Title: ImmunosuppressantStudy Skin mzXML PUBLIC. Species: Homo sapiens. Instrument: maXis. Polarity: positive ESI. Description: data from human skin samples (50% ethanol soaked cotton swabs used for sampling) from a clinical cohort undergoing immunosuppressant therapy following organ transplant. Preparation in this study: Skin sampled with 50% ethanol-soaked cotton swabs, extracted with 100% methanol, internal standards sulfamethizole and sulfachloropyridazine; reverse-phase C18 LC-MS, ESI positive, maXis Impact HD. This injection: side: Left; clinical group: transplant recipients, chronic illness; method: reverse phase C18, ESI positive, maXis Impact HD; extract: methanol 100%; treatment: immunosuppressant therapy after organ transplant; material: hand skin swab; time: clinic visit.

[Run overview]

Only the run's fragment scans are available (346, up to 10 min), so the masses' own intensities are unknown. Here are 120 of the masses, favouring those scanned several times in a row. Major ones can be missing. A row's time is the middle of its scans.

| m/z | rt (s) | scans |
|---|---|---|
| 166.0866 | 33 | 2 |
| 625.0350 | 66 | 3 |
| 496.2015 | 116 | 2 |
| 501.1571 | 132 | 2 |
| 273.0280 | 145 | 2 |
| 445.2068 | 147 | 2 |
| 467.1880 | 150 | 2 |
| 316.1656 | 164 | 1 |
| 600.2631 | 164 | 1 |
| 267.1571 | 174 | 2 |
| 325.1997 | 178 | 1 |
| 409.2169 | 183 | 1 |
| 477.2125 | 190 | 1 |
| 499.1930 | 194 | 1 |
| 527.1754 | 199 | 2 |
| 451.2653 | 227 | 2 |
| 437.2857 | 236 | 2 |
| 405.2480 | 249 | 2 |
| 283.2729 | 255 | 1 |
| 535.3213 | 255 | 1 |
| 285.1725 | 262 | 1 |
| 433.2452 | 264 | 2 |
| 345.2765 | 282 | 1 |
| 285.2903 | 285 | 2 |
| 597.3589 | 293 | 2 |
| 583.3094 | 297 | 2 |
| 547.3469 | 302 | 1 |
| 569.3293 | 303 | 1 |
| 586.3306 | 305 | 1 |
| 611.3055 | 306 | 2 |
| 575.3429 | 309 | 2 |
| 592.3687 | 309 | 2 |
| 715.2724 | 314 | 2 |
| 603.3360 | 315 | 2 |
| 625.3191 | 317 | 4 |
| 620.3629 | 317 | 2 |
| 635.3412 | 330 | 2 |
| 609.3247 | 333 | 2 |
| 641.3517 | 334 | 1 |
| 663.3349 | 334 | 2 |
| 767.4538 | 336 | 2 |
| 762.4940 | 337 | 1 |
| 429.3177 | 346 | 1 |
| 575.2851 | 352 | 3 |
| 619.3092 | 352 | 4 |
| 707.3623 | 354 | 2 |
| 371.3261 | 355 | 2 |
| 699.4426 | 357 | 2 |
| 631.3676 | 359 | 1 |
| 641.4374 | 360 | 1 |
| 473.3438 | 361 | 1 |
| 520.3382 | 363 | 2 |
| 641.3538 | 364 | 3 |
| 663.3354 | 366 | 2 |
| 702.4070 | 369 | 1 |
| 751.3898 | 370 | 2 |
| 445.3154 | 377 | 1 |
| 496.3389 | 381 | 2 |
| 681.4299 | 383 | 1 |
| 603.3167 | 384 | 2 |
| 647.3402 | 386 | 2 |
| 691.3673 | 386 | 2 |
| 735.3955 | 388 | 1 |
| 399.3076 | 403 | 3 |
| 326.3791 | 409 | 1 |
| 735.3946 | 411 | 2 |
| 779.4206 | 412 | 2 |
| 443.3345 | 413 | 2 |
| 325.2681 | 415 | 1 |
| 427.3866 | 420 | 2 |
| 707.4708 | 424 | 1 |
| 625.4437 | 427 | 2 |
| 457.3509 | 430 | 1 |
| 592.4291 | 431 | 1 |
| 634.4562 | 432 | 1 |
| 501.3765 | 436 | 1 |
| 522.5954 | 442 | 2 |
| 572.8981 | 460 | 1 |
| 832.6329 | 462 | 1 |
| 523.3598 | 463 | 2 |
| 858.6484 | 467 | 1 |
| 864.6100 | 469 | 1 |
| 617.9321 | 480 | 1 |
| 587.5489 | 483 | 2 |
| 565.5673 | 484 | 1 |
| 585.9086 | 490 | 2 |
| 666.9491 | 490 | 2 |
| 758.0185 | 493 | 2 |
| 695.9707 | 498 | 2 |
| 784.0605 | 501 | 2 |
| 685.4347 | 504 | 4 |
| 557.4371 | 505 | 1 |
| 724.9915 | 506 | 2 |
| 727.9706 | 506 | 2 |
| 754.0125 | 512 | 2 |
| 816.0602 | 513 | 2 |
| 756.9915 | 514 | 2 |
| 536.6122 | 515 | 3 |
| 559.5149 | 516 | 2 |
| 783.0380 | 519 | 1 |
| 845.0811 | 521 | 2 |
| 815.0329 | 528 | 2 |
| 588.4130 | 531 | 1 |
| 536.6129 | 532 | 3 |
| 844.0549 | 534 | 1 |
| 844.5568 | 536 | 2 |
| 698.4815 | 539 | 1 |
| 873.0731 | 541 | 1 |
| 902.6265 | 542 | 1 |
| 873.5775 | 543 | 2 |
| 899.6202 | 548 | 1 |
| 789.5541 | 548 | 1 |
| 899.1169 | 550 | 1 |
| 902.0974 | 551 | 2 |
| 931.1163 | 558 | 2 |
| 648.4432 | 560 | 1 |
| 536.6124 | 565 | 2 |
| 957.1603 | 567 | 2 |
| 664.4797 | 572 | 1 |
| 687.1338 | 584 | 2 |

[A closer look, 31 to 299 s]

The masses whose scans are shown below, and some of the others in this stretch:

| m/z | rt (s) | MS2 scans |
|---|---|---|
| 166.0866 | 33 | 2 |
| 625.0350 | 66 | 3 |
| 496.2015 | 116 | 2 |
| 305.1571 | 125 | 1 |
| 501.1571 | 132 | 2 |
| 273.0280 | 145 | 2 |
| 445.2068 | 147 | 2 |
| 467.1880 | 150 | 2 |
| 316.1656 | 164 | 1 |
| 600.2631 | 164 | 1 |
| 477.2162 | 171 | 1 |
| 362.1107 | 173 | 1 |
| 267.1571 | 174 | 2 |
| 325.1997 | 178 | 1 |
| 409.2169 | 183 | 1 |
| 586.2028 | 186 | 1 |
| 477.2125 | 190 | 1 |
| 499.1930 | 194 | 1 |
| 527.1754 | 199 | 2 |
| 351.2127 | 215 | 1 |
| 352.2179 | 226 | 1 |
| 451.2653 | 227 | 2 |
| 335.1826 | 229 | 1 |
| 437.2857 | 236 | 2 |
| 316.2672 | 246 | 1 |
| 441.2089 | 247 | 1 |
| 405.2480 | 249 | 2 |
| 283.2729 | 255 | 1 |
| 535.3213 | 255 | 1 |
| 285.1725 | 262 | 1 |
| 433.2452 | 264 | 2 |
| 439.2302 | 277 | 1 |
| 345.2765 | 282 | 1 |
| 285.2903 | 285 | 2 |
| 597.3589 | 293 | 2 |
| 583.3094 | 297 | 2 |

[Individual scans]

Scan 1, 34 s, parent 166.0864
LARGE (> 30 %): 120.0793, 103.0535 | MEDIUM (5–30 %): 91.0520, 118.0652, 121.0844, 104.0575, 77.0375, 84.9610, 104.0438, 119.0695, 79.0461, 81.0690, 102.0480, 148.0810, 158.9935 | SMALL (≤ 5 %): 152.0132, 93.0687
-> Composition C9H12NO2+; not identified further. A better scan would help confirm this.

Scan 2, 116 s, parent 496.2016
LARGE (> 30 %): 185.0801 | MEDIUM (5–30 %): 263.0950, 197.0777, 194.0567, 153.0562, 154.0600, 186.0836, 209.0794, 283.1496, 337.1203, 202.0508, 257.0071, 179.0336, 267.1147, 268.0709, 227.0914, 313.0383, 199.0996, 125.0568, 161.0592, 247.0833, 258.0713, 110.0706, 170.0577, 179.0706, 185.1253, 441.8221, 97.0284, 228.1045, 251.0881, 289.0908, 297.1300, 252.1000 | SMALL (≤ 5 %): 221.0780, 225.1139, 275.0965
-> Likely Kelampayoside A, COc1cc(OC2OC(COC3OCC(O)(CO)C3O)C(O)C(O)C2O)cc(OC)c1OC or a close isomer (C20H30O13, [M+NH4]+). Estimated probability 0.83.
Candidates for C20H30O13 [M+NH4]+, with the chance of each:
- Kelampayoside A, COc1cc(OC2OC(COC3OCC(O)(CO)C3O)C(O)C(O)C2O)cc(OC)c1OC: 0.18
- COc1cc(OC2OC(COC3OCC(O)C(O)C3O)C(O)C(O)C2O)cc(OC)c1OC: 0.07
- not listed: 0.75
Peak assignments:
- 97.0284 C5H5O2+
- 161.0592 C10H9O2+
- 179.0336 C9H7O4+
- 179.0706 C10H11O3+
- 185.0801 C9H13O4+
- 194.0567 C10H10O4+•
- 202.0508 C11H8NO3+
- 227.0914 C11H15O5+
- 263.0950 C17H13NO2+•
- 275.0965 C8H19O10+
- 289.0908 C12H17O8+
- 313.0383 C9H13O12+

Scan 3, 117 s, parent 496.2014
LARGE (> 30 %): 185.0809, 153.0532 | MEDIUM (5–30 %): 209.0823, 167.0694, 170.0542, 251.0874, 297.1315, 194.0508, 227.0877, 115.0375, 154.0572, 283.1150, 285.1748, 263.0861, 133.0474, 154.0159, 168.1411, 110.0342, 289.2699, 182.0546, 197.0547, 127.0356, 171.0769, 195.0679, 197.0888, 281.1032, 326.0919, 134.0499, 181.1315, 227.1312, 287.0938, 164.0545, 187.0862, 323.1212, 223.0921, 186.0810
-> Likely Kelampayoside A, COc1cc(OC2OC(COC3OCC(O)(CO)C3O)C(O)C(O)C2O)cc(OC)c1OC or a close isomer (C20H30O13, [M+NH4]+). A better scan would help confirm this. Estimated probability 0.77.
Candidates for C20H30O13 [M+NH4]+, with the chance of each:
- Kelampayoside A, COc1cc(OC2OC(COC3OCC(O)(CO)C3O)C(O)C(O)C2O)cc(OC)c1OC: 0.17
- COc1cc(OC2OC(COC3OCC(O)C(O)C3O)C(O)C(O)C2O)cc(OC)c1OC: 0.07
- not listed: 0.76
Peak assignments:
- 164.0545 C5H10NO5+
- 167.0694 C9H11O3+
- 185.0809 C9H13O4+
- 209.0823 C11H13O4+
- 297.1315 C15H21O6+

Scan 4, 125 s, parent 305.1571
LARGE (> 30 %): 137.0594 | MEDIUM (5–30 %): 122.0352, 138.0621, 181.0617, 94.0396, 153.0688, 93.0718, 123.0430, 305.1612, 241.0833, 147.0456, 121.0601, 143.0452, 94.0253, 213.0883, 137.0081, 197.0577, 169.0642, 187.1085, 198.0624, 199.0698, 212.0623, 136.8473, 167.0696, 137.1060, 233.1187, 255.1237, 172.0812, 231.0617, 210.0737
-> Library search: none. Formula candidates: C10H21N6O5+, score 0.13. Small ions: 143.0452 C5H7N2O3+, 94.0396 C4H4N3+.

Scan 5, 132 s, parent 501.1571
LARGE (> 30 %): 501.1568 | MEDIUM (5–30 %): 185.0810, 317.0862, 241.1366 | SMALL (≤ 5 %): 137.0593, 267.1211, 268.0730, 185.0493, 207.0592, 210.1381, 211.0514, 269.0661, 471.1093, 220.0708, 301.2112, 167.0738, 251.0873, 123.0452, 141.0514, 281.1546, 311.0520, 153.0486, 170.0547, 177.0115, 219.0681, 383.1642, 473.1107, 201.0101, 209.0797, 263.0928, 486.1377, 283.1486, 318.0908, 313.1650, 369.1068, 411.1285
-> C20H30NaO13+; most likely C20H30O13 as [M+Na]+. No structure assigned. A better scan would help confirm this. Estimated probability 0.72.
Peak assignments:
- 123.0452 C7H7O2+
- 137.0593 C8H9O2+
- 141.0514 C5H10NaO3+
- 185.0810 C9H13O4+
- 220.0708 C10H13NaO4+•
- 263.0928 C14H15O5+
- 268.0730 C16H12O4+•
- 269.0661 C12H13O7+
- 281.1546 C19H21O2+
- 313.1650 C16H25O6+
- 471.1093 C18H24NaO13+
- 486.1377 C19H27NaO13+•
- 501.1568 C20H30NaO13+ precursor

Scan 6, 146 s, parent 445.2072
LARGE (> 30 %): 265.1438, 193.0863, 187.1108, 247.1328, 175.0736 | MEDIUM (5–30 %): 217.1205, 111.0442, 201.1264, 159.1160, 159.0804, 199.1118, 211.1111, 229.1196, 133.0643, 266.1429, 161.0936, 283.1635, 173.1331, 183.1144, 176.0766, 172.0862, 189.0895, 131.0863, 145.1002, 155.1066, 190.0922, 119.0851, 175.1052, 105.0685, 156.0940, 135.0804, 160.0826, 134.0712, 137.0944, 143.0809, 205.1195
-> C21H32O10, [M+H]+: CC(C=CC1(O)C2(C)COC1(C)CC(OC1OC(CO)C(O)C(O)C1O)C2)=CC(=O)O or an isomer (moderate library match).
Peak assignments:
- 111.0442 C6H7O2+
- 119.0851 C9H11+
- 131.0863 C10H11+
- 133.0643 C9H9O+
- 135.0804 C9H11O+
- 159.0804 C11H11O+
- 159.1160 C12H15+
- 173.1331 C13H17+
- 187.1108 C13H15O+
- 193.0863 C11H13O3+
- 199.1118 C14H15O+
- 201.1264 C14H17O+
- 211.1111 C15H15O+
- 247.1328 C15H19O3+
- 265.1438 C15H21O4+

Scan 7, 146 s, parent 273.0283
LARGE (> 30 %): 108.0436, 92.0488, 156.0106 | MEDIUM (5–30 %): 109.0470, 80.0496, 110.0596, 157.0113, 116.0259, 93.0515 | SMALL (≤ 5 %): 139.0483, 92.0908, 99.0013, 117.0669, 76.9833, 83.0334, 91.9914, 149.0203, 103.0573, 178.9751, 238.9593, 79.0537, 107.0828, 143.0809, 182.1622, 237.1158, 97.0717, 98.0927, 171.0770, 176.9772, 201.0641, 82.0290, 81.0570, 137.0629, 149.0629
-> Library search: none. Formula candidates: C8H9N4O5S+, score 0.34. Small ions: 92.0488 C6H6N+, 80.0496 C5H6N+.

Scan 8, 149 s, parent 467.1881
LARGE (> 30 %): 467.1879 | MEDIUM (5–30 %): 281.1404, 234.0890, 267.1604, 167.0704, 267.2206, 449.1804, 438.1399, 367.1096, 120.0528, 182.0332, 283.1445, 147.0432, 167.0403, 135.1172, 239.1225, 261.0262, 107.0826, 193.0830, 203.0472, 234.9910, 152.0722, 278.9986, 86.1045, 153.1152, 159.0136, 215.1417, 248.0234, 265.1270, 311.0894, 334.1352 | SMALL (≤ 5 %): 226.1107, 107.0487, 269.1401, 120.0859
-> Comes out with scan 6, and the two masses fit one molecule, C21H32O10, as [M+H]+ there and [M+Na]+ here. The ion is then C21H32NaO10+.
Peak assignments:
- 107.0487 C7H7O+
- 135.1172 C10H15+
- 147.0432 C9H7O2+
- 167.0704 C9H11O3+
- 193.0830 C9H14NaO3+
- 234.0890 C13H14O4+•
- 265.1270 C11H21O7+
- 267.1604 C15H23O4+
- 269.1401 C14H21O5+
- 449.1804 C21H30NaO9+
- 467.1879 C21H32NaO10+ precursor

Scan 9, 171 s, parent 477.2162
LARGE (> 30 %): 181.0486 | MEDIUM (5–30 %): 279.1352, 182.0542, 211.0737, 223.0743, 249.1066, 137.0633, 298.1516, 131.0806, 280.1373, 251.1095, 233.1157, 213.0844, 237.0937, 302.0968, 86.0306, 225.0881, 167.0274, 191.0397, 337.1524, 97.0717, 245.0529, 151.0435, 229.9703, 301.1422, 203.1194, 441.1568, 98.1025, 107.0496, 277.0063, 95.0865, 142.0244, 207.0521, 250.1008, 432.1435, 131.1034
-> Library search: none. Formula: undetermined. Small ions: 131.0806 C5H11N2O2+, 107.0496 C7H7O+, 95.0865 C7H11+.

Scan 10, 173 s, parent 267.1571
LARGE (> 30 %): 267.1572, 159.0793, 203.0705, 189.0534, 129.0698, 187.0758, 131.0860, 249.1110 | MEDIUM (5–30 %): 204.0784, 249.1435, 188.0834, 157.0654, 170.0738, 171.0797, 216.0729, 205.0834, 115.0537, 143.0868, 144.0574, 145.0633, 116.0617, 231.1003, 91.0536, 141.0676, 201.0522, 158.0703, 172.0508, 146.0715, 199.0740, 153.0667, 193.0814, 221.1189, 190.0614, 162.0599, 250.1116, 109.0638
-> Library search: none. Formula: undetermined. Small ions: 91.0536 C7H7+. Possible markers: 91.0536 (benzyl or tropylium).

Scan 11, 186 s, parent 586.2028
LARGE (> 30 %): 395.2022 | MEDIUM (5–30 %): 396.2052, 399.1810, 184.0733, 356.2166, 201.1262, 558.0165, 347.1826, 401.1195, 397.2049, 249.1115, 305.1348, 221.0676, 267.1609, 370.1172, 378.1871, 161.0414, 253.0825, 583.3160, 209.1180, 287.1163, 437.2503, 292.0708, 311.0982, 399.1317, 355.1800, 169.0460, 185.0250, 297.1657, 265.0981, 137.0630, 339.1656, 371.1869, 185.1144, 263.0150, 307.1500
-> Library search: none. Formula candidates: C30H37NO7PS+, score 0.16.

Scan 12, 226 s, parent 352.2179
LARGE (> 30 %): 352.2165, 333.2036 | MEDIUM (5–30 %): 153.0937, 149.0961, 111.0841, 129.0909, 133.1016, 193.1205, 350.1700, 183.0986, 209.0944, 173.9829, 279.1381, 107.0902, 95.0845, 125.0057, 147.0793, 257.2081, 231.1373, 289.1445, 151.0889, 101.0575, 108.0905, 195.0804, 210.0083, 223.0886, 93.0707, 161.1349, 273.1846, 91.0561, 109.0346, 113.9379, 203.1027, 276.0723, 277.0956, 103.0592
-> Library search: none. Formula: undetermined. Small ions: 133.1016 C10H13+, 93.0707 C7H9+.

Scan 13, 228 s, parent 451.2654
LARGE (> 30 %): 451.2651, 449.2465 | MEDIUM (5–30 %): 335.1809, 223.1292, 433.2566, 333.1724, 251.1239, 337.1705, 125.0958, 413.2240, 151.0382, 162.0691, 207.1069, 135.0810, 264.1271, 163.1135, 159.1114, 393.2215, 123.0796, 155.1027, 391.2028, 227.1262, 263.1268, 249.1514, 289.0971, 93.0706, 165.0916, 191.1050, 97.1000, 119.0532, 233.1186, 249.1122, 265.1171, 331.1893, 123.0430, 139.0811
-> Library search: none. Formula: undetermined. Losses from the precursor: H2O to 433.2566. Small ions: 135.0810 C9H11O+, 93.0706 C7H9+.

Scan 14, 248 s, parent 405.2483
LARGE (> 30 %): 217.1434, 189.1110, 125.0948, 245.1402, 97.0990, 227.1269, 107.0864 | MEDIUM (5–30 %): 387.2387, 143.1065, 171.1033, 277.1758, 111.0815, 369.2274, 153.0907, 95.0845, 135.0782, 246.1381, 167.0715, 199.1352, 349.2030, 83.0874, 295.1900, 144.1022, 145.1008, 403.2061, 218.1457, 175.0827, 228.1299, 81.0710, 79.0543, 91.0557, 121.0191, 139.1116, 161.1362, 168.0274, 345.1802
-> Best ion formula, uncertain: C20H37O8+.

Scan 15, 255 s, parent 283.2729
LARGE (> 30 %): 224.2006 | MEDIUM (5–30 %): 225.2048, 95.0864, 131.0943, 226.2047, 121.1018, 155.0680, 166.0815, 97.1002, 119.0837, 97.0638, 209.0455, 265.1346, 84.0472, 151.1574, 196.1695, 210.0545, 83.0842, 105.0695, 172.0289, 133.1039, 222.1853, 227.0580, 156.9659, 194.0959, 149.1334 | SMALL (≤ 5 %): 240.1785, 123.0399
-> Best ion formula, uncertain: C17H35N2O+. Estimated probability 0.57.
Peak assignments:
- 95.0864 C7H11+
- 97.1002 C7H13+
- 105.0695 C8H9+
- 121.1018 C9H13+
- 149.1334 C11H17+
- 196.1695 C12H22NO+
- 224.2006 C14H26NO+

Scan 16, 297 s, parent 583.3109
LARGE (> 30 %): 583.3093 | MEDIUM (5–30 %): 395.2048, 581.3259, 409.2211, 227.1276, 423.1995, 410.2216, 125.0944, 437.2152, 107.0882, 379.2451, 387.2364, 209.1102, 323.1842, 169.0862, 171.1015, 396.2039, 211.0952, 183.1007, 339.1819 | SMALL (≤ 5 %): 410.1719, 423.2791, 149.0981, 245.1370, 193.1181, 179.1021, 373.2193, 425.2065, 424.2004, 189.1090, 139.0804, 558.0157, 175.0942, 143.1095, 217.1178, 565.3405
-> Best ion formula, uncertain: C28H48NaO11+.
Peak assignments:
- 125.0944 C6H14NaO+
- 169.0862 C9H13O3+
- 171.1015 C9H15O3+
- 183.1007 C10H15O3+
- 227.1276 C12H19O4+
- 339.1819 C18H27O6+
- 373.2193 C17H34NaO7+
- 379.2451 C20H36NaO5+
- 423.1995 C20H32NaO8+
- 437.2152 C21H34NaO8+
- 583.3093 C28H48NaO11+ precursor

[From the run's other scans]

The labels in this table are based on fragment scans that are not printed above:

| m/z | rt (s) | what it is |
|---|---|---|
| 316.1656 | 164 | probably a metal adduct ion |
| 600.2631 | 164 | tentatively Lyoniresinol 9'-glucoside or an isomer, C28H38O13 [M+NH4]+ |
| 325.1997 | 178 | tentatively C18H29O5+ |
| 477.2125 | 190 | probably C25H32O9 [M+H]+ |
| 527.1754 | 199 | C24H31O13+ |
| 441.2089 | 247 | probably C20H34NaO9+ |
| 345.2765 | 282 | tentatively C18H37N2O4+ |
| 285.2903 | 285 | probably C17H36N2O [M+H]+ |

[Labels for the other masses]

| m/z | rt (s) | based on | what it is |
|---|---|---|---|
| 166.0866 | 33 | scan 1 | probably C9H12NO2+ |
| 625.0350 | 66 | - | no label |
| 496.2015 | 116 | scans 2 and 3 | likely Kelampayoside A or an isomer, C20H30O13 [M+NH4]+ |
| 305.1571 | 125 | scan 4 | no label |
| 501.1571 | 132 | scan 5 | probably C20H30O13 [M+Na]+ |
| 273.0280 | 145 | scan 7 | no label |
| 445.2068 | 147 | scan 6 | tentatively CC(C=CC1(O)C2(C)COC1(C)CC(OC1OC(CO)C(O)C(O)C1O)C2)=CC(=O)O or an isomer, C21H32O10 [M+H]+ |
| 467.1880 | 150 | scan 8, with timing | probably [M+Na]+ of the molecule that gives 445.2068 (C21H32O10) |
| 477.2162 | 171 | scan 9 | no label |
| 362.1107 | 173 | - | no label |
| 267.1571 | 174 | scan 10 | no label |
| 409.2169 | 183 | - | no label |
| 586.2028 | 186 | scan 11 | no label |
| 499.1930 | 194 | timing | probably [M+Na]+ of the molecule that gives 477.2125 (C25H32O9) |
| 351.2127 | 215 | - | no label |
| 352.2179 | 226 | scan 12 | no label |
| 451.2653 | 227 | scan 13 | no label |
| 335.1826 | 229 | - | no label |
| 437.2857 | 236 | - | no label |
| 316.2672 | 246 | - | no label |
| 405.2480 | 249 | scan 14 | tentatively C20H37O8+ |
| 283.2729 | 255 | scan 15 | tentatively C17H35N2O+ |
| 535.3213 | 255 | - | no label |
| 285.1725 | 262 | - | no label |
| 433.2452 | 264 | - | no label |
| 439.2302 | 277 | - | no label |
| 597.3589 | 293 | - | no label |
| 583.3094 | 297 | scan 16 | tentatively C28H48NaO11+ |

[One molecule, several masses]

- At 147 s, 2 masses probably come from one molecule, tentatively CC(C=CC1(O)C2(C)COC1(C)CC(OC1OC(CO)C(O)C(O)C1O)C2)=CC(=O)O or an isomer (C21H32O10): 445.2068 [M+H]+ and 467.1880 [M+Na]+.
- At 190 s, 2 masses probably come from one molecule, C25H32O9: 477.2125 [M+H]+ and 499.1930 [M+Na]+.